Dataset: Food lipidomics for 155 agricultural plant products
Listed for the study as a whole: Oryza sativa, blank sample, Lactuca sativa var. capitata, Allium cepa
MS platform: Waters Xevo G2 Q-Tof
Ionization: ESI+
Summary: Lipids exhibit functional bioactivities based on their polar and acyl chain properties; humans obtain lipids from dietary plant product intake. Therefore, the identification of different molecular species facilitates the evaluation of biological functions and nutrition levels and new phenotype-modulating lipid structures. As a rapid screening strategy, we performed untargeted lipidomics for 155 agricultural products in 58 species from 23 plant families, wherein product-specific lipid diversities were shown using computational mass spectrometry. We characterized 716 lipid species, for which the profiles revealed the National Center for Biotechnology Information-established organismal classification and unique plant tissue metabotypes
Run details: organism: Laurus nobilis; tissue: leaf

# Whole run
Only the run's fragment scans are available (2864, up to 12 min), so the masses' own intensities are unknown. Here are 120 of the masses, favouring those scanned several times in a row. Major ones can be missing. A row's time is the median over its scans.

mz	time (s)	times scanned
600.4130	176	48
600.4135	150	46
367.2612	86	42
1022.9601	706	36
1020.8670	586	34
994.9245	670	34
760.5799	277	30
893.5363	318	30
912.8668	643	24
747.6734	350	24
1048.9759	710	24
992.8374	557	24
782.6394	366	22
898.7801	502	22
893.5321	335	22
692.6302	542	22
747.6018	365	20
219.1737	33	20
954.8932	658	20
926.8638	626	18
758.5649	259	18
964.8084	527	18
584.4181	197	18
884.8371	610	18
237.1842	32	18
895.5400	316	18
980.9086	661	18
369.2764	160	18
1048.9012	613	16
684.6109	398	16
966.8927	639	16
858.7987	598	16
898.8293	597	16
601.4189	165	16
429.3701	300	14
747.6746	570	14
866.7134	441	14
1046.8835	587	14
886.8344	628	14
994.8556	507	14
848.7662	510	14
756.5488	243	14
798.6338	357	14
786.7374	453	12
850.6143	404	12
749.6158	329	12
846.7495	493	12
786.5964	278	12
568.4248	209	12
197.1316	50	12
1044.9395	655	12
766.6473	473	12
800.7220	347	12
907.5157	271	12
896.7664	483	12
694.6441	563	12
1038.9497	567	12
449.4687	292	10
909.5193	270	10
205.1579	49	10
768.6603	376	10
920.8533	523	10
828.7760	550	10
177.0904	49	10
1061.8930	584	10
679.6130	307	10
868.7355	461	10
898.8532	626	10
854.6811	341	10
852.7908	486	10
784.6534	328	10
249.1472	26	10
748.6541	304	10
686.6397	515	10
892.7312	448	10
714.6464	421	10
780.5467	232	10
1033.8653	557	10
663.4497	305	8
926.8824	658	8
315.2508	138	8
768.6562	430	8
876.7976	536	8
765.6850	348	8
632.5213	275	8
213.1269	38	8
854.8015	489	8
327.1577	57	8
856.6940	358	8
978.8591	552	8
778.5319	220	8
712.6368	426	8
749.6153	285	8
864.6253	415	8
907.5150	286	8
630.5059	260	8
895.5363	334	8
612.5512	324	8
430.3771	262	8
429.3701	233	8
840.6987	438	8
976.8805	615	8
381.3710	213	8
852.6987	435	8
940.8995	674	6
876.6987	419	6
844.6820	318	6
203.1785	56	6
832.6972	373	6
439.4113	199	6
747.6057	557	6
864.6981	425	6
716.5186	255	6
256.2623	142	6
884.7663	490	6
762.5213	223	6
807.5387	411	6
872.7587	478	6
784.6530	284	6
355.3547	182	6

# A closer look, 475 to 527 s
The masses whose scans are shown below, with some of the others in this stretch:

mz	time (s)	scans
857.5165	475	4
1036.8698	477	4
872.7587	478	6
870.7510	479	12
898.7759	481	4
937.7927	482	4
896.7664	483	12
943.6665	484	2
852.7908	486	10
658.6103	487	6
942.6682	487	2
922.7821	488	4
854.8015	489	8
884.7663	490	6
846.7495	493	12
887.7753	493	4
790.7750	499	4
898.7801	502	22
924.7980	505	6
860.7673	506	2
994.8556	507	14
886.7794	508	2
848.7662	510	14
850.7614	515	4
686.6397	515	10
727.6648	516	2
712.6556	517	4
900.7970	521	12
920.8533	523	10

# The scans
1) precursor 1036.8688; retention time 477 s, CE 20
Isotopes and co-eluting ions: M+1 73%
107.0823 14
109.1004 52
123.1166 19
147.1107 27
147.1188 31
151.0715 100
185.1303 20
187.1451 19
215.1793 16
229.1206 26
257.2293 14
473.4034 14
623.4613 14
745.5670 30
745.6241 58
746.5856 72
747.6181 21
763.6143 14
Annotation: No confident match or formula.

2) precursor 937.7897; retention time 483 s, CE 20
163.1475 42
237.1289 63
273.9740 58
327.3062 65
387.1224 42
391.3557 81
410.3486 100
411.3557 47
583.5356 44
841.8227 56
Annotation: Best ion formula, uncertain: C59H105N2O6+. This ion alone may not settle the call.

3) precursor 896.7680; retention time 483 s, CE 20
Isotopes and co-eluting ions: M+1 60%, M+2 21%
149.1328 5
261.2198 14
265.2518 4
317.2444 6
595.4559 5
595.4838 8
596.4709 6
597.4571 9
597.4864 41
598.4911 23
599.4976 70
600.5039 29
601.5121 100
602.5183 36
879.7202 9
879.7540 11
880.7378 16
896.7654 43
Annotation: Ion formula C57H102NO6+; adduct and structure open. This scan alone may not settle the call.

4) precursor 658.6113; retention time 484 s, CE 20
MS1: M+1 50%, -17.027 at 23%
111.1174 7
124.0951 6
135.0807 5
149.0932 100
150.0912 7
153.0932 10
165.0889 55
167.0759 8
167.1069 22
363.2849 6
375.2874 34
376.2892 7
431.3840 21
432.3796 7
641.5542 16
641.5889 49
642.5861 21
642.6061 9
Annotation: Neutral losses: NH3 to 641.5889. Fragments with one fitting formula: 111.1174 C8H15+.

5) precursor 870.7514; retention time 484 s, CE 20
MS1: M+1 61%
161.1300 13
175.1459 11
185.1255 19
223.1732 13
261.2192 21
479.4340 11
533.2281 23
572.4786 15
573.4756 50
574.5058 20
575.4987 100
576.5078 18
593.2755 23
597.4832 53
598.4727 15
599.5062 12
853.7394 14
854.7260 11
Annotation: Ion formula C55H100NO6+; adduct and structure open.

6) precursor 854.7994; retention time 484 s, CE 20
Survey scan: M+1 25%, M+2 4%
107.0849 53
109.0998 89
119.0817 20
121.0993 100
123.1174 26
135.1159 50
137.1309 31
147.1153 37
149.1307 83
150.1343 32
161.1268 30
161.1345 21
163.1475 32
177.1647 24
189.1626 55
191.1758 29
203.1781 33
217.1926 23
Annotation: Unknown.

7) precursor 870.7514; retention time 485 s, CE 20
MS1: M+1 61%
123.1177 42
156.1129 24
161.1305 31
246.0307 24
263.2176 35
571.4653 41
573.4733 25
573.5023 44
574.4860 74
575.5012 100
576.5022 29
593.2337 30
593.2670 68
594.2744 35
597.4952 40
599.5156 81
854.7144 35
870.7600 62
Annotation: Best ion formula, uncertain: C55H100NO6+.

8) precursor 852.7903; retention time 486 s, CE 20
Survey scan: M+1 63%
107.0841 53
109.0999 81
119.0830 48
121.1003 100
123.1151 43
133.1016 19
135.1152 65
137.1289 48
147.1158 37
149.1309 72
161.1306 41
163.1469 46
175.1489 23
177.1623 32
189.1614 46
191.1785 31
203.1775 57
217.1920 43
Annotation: Unknown.

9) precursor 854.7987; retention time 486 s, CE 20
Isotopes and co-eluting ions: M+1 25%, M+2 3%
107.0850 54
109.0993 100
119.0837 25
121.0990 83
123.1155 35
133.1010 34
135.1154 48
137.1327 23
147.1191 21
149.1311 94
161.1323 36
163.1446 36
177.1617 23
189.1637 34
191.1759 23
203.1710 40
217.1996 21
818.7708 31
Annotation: Fragments with one fitting formula: 161.1323 C12H17+, 137.1327 C10H17+, 107.0850 C8H11+.

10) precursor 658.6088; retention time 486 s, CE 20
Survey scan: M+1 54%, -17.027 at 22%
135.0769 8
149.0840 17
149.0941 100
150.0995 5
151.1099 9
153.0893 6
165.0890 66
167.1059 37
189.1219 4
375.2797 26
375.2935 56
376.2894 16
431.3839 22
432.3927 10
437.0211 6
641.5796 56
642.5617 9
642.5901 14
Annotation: Ion formula C43H80NO3+; adduct and structure open. This scan alone may not settle the call. Much of the strong signal is not assigned to this ion.

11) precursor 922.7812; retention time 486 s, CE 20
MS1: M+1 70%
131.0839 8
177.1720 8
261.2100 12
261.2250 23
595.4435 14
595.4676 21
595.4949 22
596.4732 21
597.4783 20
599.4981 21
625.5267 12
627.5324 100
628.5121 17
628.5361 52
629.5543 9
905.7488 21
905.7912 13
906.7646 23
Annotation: Ion formula C59H104NO6+; adduct and structure open.

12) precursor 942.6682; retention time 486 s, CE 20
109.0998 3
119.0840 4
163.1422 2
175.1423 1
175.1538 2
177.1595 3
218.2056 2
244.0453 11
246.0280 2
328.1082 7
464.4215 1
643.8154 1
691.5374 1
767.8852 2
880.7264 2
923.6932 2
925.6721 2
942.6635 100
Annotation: No annotation.

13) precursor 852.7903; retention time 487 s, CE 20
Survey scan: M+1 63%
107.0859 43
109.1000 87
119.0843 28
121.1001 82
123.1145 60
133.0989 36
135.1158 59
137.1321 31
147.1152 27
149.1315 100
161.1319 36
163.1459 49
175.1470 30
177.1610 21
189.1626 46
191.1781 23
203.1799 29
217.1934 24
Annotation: Fragments with one fitting formula: 137.1321 C10H17+, 107.0859 C8H11+.

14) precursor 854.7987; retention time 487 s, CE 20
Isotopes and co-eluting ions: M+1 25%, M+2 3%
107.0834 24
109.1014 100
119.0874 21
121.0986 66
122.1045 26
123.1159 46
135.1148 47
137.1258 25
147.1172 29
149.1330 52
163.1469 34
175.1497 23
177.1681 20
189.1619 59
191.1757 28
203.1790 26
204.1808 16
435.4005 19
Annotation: Fragments with one fitting formula: 147.1172 C11H15+, 109.1014 C8H13+.

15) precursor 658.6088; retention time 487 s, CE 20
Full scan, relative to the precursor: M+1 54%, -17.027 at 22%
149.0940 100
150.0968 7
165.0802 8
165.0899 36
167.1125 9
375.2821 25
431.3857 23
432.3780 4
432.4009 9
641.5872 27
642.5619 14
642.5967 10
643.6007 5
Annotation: Neutral losses: NH3 to 641.5872. Best ion formula, uncertain: C43H80NO3+. The call may need more than this one scan. Much of the strong signal is not assigned to this ion.

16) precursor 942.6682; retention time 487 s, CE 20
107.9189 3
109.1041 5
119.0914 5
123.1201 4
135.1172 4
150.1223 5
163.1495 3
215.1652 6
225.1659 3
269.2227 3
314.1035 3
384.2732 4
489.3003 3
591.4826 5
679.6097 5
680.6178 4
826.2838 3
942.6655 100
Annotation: Unassigned.

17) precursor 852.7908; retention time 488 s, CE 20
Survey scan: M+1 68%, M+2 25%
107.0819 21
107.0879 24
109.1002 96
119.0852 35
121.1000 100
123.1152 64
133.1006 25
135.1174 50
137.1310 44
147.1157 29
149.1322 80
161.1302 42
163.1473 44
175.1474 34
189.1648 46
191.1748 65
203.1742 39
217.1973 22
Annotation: Fragments with one fitting formula: 119.0852 C9H11+.

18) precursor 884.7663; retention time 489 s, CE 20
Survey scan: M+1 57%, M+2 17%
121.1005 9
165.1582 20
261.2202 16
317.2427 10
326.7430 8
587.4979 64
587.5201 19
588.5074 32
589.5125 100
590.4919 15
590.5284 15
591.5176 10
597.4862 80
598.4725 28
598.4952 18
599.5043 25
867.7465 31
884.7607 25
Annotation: triacylglycerol; TG 53:5; C56H98O6; [M+NH4]+.

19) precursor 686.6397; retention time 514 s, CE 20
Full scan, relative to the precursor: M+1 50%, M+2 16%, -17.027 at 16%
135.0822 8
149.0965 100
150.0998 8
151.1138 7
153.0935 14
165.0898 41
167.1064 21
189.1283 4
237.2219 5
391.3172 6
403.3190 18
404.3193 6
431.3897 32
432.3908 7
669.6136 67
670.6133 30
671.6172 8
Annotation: Ion formula C45H84NO3+; adduct and structure open.

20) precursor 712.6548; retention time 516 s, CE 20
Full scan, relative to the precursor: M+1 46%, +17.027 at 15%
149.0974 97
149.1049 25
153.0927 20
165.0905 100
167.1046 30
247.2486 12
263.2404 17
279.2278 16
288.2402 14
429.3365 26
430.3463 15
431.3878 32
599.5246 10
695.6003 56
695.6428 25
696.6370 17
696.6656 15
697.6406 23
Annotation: Best ion formula, uncertain: C47H86NO3+.

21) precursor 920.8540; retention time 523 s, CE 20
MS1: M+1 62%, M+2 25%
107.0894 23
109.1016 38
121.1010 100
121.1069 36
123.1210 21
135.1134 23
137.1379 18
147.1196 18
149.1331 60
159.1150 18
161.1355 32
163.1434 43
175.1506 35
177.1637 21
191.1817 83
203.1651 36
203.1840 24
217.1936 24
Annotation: Fragments with one fitting formula: 163.1434 C7H19N2O2+, 109.1016 C8H13+.

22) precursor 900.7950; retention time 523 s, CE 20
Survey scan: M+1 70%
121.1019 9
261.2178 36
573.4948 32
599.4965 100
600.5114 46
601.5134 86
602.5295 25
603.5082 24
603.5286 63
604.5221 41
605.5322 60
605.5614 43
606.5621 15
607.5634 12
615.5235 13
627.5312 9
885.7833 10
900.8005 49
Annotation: Ion formula C57H106NO6+; adduct and structure open. This scan alone may not settle the call.

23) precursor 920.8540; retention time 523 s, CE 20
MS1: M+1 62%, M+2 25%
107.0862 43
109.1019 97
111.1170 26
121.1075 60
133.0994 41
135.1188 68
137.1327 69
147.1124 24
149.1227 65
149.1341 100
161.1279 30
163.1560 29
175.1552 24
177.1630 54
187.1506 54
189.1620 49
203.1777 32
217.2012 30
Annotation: Fragments with one fitting formula: 163.1560 C6H19N4O+, 137.1327 C10H17+, 111.1170 C8H15+, 109.1019 C8H13+, 107.0862 C8H11+.

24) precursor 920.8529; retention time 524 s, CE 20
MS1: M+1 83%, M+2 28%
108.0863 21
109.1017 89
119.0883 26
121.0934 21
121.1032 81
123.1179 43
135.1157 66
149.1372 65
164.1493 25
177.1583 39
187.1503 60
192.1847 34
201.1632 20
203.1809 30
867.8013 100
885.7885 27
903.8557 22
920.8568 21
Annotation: Fragments with one fitting formula: 109.1017 C8H13+.

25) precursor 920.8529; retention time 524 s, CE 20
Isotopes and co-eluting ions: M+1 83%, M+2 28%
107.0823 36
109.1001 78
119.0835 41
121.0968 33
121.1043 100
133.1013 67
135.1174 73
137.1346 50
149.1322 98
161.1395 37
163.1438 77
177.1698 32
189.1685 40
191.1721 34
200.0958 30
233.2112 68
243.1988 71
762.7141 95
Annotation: Fragments with one fitting formula: 163.1438 C7H19N2O2+, 161.1395 C6H17N4O+.

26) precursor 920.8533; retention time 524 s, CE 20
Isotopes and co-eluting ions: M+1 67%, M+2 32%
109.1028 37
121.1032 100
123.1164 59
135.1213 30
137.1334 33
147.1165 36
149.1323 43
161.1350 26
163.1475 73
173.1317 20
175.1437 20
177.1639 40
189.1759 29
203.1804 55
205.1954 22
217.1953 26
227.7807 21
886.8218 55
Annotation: Fragments with one fitting formula: 147.1165 C11H15+, 137.1334 C10H17+.

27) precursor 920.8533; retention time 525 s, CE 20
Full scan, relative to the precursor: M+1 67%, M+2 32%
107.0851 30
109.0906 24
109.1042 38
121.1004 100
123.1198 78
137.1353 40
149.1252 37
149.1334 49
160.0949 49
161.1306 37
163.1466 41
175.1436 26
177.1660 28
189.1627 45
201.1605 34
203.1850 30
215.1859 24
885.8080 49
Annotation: Fragments with one fitting formula: 107.0851 C8H11+.

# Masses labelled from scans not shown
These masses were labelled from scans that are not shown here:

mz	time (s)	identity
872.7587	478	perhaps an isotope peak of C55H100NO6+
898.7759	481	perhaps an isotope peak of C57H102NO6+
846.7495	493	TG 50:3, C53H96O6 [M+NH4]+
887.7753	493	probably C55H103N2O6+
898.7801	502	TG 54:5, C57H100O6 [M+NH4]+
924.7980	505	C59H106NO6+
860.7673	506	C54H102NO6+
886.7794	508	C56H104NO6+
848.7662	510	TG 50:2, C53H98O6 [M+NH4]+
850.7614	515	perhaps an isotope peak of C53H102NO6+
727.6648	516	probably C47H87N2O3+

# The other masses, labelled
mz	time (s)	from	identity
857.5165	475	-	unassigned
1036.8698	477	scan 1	unassigned
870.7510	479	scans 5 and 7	probably C55H100NO6+
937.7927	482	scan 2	tentatively C59H105N2O6+
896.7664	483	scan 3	probably C57H102NO6+
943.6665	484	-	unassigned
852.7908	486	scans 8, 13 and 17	unassigned
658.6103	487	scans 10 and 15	probably C43H80NO3+ (the spectrum may be mixed)
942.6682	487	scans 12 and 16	unassigned
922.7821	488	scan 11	probably C59H104NO6+
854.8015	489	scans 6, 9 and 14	unassigned
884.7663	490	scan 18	TG 53:5, C56H98O6 [M+NH4]+
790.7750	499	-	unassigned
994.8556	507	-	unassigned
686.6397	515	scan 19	C45H84NO3+
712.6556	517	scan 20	tentatively C47H86NO3+
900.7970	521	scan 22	probably C57H106NO6+
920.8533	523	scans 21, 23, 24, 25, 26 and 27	unassigned